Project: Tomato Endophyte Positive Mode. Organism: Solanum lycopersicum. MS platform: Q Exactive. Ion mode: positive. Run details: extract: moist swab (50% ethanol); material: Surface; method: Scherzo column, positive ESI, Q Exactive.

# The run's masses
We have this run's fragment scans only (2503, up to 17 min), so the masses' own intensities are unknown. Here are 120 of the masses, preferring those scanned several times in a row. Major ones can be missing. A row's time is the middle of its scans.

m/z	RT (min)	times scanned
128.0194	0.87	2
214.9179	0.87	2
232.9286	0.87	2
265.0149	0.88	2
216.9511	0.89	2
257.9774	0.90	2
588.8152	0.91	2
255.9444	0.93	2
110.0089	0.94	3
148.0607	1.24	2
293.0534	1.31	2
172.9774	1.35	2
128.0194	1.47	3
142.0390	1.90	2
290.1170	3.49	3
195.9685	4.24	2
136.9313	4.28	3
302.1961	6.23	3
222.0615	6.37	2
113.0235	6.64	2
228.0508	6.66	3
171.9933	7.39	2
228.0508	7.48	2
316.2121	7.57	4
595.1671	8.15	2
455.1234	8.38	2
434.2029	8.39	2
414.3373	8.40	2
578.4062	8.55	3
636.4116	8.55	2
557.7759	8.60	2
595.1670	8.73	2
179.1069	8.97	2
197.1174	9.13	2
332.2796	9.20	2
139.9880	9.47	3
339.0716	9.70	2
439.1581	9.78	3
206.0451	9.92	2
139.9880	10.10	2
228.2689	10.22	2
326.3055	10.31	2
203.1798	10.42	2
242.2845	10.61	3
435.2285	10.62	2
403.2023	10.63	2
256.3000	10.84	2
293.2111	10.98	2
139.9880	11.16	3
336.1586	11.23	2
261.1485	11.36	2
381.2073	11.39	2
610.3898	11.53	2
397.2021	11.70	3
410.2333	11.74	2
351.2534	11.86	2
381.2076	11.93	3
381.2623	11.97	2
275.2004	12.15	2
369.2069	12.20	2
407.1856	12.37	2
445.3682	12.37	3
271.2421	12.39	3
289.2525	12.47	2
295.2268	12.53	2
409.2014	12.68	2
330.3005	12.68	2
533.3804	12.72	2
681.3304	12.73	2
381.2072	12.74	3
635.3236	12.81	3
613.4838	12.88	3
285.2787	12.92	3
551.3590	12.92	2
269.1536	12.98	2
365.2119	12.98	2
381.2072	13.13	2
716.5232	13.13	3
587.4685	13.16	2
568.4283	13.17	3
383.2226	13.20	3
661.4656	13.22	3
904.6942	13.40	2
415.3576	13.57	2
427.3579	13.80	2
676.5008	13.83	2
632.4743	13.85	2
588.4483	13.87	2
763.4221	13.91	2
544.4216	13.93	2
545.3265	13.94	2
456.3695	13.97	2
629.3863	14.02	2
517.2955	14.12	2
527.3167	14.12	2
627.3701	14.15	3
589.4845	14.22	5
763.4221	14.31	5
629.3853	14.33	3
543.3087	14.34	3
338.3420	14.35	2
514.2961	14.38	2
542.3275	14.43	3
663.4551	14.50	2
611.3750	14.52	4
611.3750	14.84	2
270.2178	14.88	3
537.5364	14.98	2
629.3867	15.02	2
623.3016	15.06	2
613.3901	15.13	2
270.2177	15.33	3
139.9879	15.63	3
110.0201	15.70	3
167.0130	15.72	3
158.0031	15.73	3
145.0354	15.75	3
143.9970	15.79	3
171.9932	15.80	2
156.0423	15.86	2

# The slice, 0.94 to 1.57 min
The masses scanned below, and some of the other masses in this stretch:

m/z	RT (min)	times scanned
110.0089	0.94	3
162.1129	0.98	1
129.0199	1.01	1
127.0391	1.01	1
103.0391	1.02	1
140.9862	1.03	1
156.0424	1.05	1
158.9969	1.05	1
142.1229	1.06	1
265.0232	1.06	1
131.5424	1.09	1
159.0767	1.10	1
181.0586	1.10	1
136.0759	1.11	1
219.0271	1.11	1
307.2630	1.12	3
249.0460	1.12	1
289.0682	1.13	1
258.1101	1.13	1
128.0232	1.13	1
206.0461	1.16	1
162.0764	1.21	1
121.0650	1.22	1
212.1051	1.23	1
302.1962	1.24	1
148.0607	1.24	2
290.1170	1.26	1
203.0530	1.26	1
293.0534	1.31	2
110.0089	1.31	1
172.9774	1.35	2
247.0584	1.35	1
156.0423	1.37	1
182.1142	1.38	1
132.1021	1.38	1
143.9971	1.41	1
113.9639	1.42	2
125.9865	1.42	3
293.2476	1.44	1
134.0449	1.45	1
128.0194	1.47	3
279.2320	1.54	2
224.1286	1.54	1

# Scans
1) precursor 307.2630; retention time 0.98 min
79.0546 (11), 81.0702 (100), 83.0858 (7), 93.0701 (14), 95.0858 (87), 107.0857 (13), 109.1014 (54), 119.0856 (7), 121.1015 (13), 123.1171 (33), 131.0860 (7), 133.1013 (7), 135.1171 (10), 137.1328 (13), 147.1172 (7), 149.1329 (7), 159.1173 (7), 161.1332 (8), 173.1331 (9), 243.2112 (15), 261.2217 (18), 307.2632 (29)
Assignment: C20H35O2+; most likely C20H34O2 as [M+H]+. No structure assigned. (p = 0.97). Likely class: Fatty Acyls.
Fragment ions:
m/z 79.0546 C6H7+
m/z 81.0702 C6H9+
m/z 83.0858 C6H11+
m/z 93.0701 C7H9+
m/z 95.0858 C7H11+
m/z 107.0857 C8H11+
m/z 109.1014 C8H13+
m/z 119.0856 C9H11+
m/z 121.1015 C9H13+
m/z 123.1171 C9H15+
m/z 131.0860 C10H11+
m/z 133.1013 C10H13+
m/z 135.1171 C10H15+
m/z 137.1328 C10H17+
m/z 147.1172 C11H15+
m/z 149.1329 C11H17+
m/z 159.1173 C12H15+
m/z 161.1332 C12H17+
m/z 243.2112 C18H27+
m/z 261.2217 C18H29O+ (loss of C2H6O)
m/z 307.2632 precursor

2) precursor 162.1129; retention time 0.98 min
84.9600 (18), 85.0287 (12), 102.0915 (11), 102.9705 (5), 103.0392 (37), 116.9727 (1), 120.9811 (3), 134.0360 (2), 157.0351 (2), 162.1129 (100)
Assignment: The ion is C7H16NO3+. A better scan would help confirm this. (p = 0.97).
Fragment ions:
m/z 85.0287 C4H5O2+
m/z 102.0915 C5H12NO+ (loss of C2H4O2)
m/z 103.0392 C4H7O3+ (loss of C3H9N)
m/z 162.1129 precursor

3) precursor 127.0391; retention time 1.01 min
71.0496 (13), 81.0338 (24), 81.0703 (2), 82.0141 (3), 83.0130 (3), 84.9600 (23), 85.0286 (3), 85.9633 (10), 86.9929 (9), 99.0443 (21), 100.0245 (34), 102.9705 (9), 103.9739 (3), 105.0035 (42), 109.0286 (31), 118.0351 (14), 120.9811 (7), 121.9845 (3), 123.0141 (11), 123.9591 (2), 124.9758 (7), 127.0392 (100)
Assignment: Tentative composition C6H7O3+.

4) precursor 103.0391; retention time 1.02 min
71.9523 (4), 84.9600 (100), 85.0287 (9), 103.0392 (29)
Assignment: C4H7O3+; most likely C4H6O3 as [M+H]+. No structure assigned. Much of the strong signal is not assigned to this ion.

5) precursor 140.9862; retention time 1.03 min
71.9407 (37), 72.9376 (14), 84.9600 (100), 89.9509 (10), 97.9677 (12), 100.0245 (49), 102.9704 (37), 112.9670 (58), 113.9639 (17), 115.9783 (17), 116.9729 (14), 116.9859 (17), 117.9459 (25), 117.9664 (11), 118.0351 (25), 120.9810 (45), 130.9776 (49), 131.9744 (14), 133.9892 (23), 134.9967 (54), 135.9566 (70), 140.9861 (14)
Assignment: Likely inorganic or metal-containing ion. (p = 0.80)

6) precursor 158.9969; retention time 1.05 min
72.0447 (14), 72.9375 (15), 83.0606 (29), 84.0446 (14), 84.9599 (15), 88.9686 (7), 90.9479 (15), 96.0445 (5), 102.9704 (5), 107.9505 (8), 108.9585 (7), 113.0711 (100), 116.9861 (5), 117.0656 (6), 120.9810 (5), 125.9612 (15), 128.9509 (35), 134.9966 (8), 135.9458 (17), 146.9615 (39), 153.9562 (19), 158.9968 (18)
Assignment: Likely inorganic or metal-containing ion. A better scan would help confirm this. (p = 0.78)

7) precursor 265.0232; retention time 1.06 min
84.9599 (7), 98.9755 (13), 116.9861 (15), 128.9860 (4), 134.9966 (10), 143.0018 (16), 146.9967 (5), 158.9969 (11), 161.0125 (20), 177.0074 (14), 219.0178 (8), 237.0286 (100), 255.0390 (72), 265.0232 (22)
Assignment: Probably not a sample metabolite as such: calcium adduct ion, CaC7H13O8+. (p = 0.94)

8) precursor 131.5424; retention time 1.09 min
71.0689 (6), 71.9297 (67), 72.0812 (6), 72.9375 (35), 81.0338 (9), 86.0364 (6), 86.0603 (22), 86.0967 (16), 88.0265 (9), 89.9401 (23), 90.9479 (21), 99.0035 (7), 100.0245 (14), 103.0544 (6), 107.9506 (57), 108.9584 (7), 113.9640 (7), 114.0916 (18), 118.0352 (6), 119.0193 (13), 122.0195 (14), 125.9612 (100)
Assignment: No formula scored well. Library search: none.

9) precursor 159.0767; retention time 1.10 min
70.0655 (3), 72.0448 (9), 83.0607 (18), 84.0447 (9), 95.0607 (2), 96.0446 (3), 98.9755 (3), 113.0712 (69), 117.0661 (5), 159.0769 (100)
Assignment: Level 2: 5-hydroxyectoine | C6H10N2O3 | [M+H]+ | CC1=NC(C(=O)O)C(O)CN1. Compound class: Carboxylic acids and derivatives.
Fragment ions:
m/z 72.0448 C3H6NO+ (loss of C3H5NO2)
m/z 83.0607 C4H7N2+ (loss of C2H4O3)
m/z 84.0447 C4H6NO+ (loss of C2H5NO2)
m/z 95.0607 C5H7N2+ (loss of CH2O2 + H2O)
m/z 96.0446 C5H6NO+ (loss of CH5NO2)
m/z 113.0712 C5H9N2O+ (loss of CH2O2)
m/z 117.0661 C4H9N2O2+ (loss of C2H2O)
m/z 159.0769 precursor

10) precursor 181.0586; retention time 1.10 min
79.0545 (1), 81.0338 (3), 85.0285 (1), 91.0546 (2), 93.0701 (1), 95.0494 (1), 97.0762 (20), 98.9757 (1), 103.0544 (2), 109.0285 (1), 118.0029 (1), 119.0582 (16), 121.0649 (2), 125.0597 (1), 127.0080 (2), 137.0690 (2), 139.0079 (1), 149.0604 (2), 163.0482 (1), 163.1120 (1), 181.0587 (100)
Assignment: Appears at about the same time as scan 9, and together they fit one molecule, C6H10N2O3, as [M+H]+ there and [M+Na]+ here. The ion is then C6H10N2NaO3+.
Fragment ions:
m/z 79.0545 C6H7+
m/z 81.0338 C5H5O+
m/z 97.0762 C5H9N2+ (loss of CHNaO3)
m/z 109.0285 C6H5O2+
m/z 119.0582 C5H8N2Na+ (loss of CH2O3)
m/z 137.0690 C5H10N2NaO+ (loss of CO2)
m/z 163.0482 C6H8N2NaO2+ (loss of H2O)
m/z 181.0587 precursor
Structure candidates for C6H10N2O3 [M+Na]+, most likely first:
5-hydroxyectoine, CC1=NC(C(=O)O)C(O)CN1: 0.24
3-hydroxy-5-imino-1-methylpyrrolidine-2-carboxylic acid, CN1C(=N)CC(O)C1C(=O)O: 0.05
CC1=NCCC(OC(=O)O)N1: 0.04
none of these: 0.67

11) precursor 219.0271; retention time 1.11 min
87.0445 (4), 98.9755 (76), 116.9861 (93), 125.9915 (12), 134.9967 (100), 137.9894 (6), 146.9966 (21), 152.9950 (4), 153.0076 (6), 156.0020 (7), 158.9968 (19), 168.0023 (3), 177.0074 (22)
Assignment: Probably not a sample metabolite as such: calcium adduct ion, CaC3H12N2O5Na+. (p = 0.51)

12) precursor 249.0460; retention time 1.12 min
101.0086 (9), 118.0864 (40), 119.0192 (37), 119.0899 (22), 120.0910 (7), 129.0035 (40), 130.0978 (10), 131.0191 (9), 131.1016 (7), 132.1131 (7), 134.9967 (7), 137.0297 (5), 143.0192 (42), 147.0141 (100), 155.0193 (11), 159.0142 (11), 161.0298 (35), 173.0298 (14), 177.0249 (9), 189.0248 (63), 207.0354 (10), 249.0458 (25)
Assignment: Neutral losses: C2H2O to 207.0354, C2H4O2 to 189.0248. No formula scored well. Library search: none.

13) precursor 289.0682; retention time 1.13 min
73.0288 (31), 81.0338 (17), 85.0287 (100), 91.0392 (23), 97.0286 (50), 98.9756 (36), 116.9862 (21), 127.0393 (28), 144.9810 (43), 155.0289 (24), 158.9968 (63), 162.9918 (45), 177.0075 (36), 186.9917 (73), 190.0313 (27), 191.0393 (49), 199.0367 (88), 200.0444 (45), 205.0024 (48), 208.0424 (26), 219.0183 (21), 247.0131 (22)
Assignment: Small ions: 127.0393 C6H7O3+, 97.0286 C5H5O2+, 91.0392 C3H7O3+, 85.0287 C4H5O2+, 81.0338 C5H5O+, 73.0288 C3H5O2+. No formula scored well. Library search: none.

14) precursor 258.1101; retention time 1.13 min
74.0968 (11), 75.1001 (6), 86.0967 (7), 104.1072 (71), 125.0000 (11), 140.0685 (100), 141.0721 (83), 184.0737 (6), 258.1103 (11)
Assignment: The ion is C8H21NO6P+. Much of the strong signal is not assigned to this ion.

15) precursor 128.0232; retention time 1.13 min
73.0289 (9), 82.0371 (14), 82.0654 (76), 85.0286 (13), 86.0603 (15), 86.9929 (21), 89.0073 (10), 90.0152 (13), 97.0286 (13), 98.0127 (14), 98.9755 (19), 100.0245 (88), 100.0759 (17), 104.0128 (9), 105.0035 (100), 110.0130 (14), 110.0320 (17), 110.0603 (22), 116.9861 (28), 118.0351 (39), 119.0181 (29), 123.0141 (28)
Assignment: Neutral losses: H2O to 110.0130, CH2O to 98.0127. No formula scored well. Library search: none.

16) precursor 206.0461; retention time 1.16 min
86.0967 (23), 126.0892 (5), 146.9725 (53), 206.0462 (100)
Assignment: Likely choline sulfate, C[N+](C)(C)CCOS(=O)(=O)[O-] (C5H13NO4S, [M+Na]+). (p = 0.80). Likely class: Organic sulfuric acids and derivatives.
Fragment ions:
m/z 86.0967 C5H12N+
m/z 126.0892 C5H13NNaO+ from *OCC[N+](C)(C)C
m/z 146.9725 C2H4NaO4S+ (loss of C3H9N)
m/z 206.0462 precursor
Structure candidates for C5H13NO4S [M+Na]+, most likely first:
choline sulfate, C[N+](C)(C)CCOS(=O)(=O)[O-]: 0.80
none of these: 0.20

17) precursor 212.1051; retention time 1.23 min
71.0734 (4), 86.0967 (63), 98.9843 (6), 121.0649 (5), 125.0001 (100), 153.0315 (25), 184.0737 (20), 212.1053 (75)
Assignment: Likely 2-[ethoxy(hydroxy)phosphoryl]oxyethyl-trimethylazanium, CCOP(=O)(O)OCC[N+](C)(C)C (C7H19NO4P, [M]+). (p = 0.78).
Fragment ions:
m/z 86.0967 C5H12N+
m/z 98.9843 H4O4P+
m/z 125.0001 C2H6O4P+ (loss of C5H13N)
m/z 153.0315 C4H10O4P+ from *CCOP(=O)(O)OCC
m/z 184.0737 C5H15NO4P+ phosphocholine head group
m/z 212.1053 precursor
Structure candidates for C7H19NO4P [M]+, most likely first:
2-[ethoxy(hydroxy)phosphoryl]oxyethyl-trimethylazanium, CCOP(=O)(O)OCC[N+](C)(C)C: 0.78
none of these: 0.22

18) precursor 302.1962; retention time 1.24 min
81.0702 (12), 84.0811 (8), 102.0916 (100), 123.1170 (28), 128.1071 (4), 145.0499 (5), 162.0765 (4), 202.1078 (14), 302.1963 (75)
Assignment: Tentatively CC1(C)CC(OC(=O)CCC(=O)O)CC(C)(C)N1CCO (C15H27NO5, [M+H]+). (p = 0.64).
Fragment ions:
m/z 81.0702 C6H9+
m/z 84.0811 C5H10N+
m/z 102.0916 C5H12NO+
m/z 123.1170 C9H15+
m/z 145.0499 C6H9O4+
m/z 202.1078 C9H16NO4+
m/z 302.1963 precursor
Structure candidates for C15H27NO5 [M+H]+, most likely first:
CC1(C)CC(OC(=O)CCC(=O)O)CC(C)(C)N1CCO: 0.64
CC1(C)CC(O)CC(C)(C)N1CCOC(=O)CCC(=O)O: 0.05
CCON1C(C)(C)CC(OC(=O)CCC(=O)O)CC1(C)C: 0.04
CC(O)N1C(C)(C)CC(OC(=O)CCC(=O)O)CC1(C)C: 0.03
none of these: 0.24

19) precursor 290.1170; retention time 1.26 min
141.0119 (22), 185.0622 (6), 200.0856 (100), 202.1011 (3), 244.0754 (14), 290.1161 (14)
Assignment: Neutral losses: C2H6O to 244.0754. Tentative formulas, best first: C11H20N3O4S+, score 0.73. If right, neutral C11H19N3O4S, [M+H]+. Under C11H20N3O4S+: assigned product ions: 244.0754 C9H14N3O3S+, 200.0856 C8H14N3OS+, 141.0119 C5H5N2OS+. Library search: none.

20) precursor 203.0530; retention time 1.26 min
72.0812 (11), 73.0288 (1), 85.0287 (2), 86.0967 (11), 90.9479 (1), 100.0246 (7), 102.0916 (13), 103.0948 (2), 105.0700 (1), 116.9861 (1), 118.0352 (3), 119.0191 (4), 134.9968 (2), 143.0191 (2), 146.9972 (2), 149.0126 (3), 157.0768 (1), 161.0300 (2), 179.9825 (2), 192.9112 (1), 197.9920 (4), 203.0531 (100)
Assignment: Small ions: 157.0768 C10H9N2+, 105.0700 C8H9+, 73.0288 C3H5O2+. No formula scored well. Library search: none.

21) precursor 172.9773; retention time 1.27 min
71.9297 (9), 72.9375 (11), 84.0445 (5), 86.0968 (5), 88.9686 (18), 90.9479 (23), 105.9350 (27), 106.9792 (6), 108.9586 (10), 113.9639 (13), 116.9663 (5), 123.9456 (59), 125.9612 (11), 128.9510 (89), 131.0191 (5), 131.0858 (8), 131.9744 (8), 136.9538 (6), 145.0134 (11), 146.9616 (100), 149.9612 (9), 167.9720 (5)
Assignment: Likely inorganic or metal-containing ion. (p = 0.80)

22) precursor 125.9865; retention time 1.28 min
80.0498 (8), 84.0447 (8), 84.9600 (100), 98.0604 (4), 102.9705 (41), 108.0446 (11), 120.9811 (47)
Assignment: Probably not a sample metabolite as such: calcium adduct ion, CaC3H4NO2+. (p = 0.65)

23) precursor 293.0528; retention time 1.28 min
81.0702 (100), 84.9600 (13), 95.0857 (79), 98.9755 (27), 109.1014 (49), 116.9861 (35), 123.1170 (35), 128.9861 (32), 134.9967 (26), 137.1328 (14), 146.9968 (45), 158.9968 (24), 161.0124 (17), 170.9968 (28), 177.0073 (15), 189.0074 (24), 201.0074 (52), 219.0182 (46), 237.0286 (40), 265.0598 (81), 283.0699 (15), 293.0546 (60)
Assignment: Likely metal adduct ion. (p = 0.59)

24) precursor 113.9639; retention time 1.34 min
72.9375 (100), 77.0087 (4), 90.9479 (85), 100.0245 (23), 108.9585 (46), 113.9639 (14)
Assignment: Probably not a sample metabolite as such: iron adduct ion, FeC2H4NO+. (p = 0.97)

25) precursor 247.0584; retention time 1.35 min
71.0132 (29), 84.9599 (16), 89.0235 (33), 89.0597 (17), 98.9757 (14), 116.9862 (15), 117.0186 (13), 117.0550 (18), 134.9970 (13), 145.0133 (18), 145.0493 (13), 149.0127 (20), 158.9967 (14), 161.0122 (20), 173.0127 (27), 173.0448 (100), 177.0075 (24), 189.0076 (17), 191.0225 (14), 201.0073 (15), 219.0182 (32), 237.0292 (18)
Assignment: Small ions: 117.0550 C5H9O3+, 89.0597 C4H9O2+, 89.0235 C3H5O3+, 71.0132 C3H3O2+. Often a marker: 89.0597 (polyethylene glycol unit); isomers are possible. No formula scored well. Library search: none.

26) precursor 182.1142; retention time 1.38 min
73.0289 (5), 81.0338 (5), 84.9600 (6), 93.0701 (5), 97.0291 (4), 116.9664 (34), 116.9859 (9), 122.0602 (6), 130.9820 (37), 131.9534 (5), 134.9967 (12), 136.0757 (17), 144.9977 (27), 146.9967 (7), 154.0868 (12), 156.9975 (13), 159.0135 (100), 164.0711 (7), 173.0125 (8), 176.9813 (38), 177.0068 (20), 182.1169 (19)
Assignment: Small ions: 73.0289 C3H5O2+. No formula scored well. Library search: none.

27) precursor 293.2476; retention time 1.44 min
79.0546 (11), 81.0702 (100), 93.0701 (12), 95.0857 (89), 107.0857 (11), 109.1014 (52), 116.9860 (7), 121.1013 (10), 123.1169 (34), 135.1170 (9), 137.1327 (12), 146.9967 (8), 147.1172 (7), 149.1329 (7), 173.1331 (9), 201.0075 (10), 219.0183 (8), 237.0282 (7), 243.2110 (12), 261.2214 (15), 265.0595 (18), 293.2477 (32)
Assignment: Tentatively the lipid FA 18:3 methyl ester (C19H32O2, [M+H]+). (p = 0.57).
Fragment ions:
m/z 79.0546 C6H7+
m/z 81.0702 C6H9+
m/z 93.0701 C7H9+
m/z 95.0857 C7H11+
m/z 107.0857 C8H11+
m/z 109.1014 C8H13+
m/z 121.1013 C9H13+
m/z 123.1169 C9H15+
m/z 135.1170 C10H15+
m/z 137.1327 C10H17+
m/z 147.1172 C11H15+
m/z 149.1329 C11H17+
m/z 243.2110 C18H27+
m/z 261.2214 C18H29O+ (loss of CH4O)
m/z 293.2477 precursor

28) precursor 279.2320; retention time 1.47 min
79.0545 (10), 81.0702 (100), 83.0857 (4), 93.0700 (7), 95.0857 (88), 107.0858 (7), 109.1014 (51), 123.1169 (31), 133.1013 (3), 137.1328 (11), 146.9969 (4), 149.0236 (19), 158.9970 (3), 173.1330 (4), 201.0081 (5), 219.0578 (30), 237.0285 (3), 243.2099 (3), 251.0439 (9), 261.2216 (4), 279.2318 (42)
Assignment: Likely the lipid FA 18:3 (C18H30O2, [M+H]+). (p = 0.81).
Fragment ions:
m/z 79.0545 C6H7+
m/z 81.0702 C6H9+
m/z 93.0700 C7H9+
m/z 95.0857 C7H11+
m/z 107.0858 C8H11+
m/z 109.1014 C8H13+
m/z 123.1169 C9H15+
m/z 137.1328 C10H17+
m/z 279.2318 precursor

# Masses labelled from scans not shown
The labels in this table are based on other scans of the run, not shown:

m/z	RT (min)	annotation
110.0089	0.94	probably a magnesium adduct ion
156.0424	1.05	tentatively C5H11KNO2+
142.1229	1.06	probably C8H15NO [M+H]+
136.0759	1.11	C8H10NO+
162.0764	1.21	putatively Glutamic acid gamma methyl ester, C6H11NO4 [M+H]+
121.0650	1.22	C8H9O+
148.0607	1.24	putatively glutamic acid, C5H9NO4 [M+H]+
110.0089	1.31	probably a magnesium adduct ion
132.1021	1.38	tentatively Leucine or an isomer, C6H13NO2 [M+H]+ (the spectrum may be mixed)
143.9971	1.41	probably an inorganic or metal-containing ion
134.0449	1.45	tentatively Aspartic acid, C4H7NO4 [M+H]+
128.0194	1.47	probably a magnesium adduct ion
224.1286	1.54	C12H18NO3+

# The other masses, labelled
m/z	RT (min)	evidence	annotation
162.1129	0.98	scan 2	probably C7H16NO3+
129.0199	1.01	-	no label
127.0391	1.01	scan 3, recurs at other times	tentatively C6H7O3+ (perhaps background, or a peak's tail)
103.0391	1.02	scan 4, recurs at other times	probably C4H6O3 [M+H]+ (the spectrum may be mixed) (perhaps background, or a peak's tail)
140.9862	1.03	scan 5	probably an inorganic or metal-containing ion
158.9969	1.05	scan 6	probably an inorganic or metal-containing ion
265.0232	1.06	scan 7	probably a calcium adduct ion
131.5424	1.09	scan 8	no label
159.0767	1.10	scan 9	putatively 5-hydroxyectoine, C6H10N2O3 [M+H]+
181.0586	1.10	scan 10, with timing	probably [M+Na]+ of the molecule that gives 159.0767 (putatively 5-hydroxyectoine)
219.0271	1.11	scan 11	probably a calcium adduct ion
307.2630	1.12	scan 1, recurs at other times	probably C20H34O2 [M+H]+ (perhaps background, or a peak's tail)
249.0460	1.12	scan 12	no label
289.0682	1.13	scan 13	no label
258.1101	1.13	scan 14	probably C8H21NO6P+ (the spectrum may be mixed)
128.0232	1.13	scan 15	no label
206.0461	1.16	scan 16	likely choline sulfate, C5H13NO4S [M+Na]+
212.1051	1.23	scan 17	likely 2-[ethoxy(hydroxy)phosphoryl]oxyethyl-trimethylazanium, C7H19NO4P [M]+
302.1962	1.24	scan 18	tentatively CC1(C)CC(OC(=O)CCC(=O)O)CC(C)(C)N1CCO, C15H27NO5 [M+H]+, usually a lab contaminant
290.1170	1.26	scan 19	no label
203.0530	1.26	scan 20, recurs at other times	no label (perhaps background, or a peak's tail)
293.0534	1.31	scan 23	probably a metal adduct ion
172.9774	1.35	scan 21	probably an inorganic or metal-containing ion
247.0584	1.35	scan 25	no label
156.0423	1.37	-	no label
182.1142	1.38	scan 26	no label
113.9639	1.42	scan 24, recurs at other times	probably an iron adduct ion (perhaps background, or a peak's tail)
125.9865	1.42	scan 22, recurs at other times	probably a calcium adduct ion (perhaps background, or a peak's tail)
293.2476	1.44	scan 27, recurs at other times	tentatively FA 18:3 methyl ester, C19H32O2 [M+H]+ (perhaps background, or a peak's tail)
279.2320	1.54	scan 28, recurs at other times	likely FA 18:3, C18H30O2 [M+H]+ (perhaps background, or a peak's tail)

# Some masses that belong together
- At 1.10 min, 2 masses probably come from one molecule, putatively 5-hydroxyectoine (C6H10N2O3): 159.0767 [M+H]+ and 181.0586 [M+Na]+.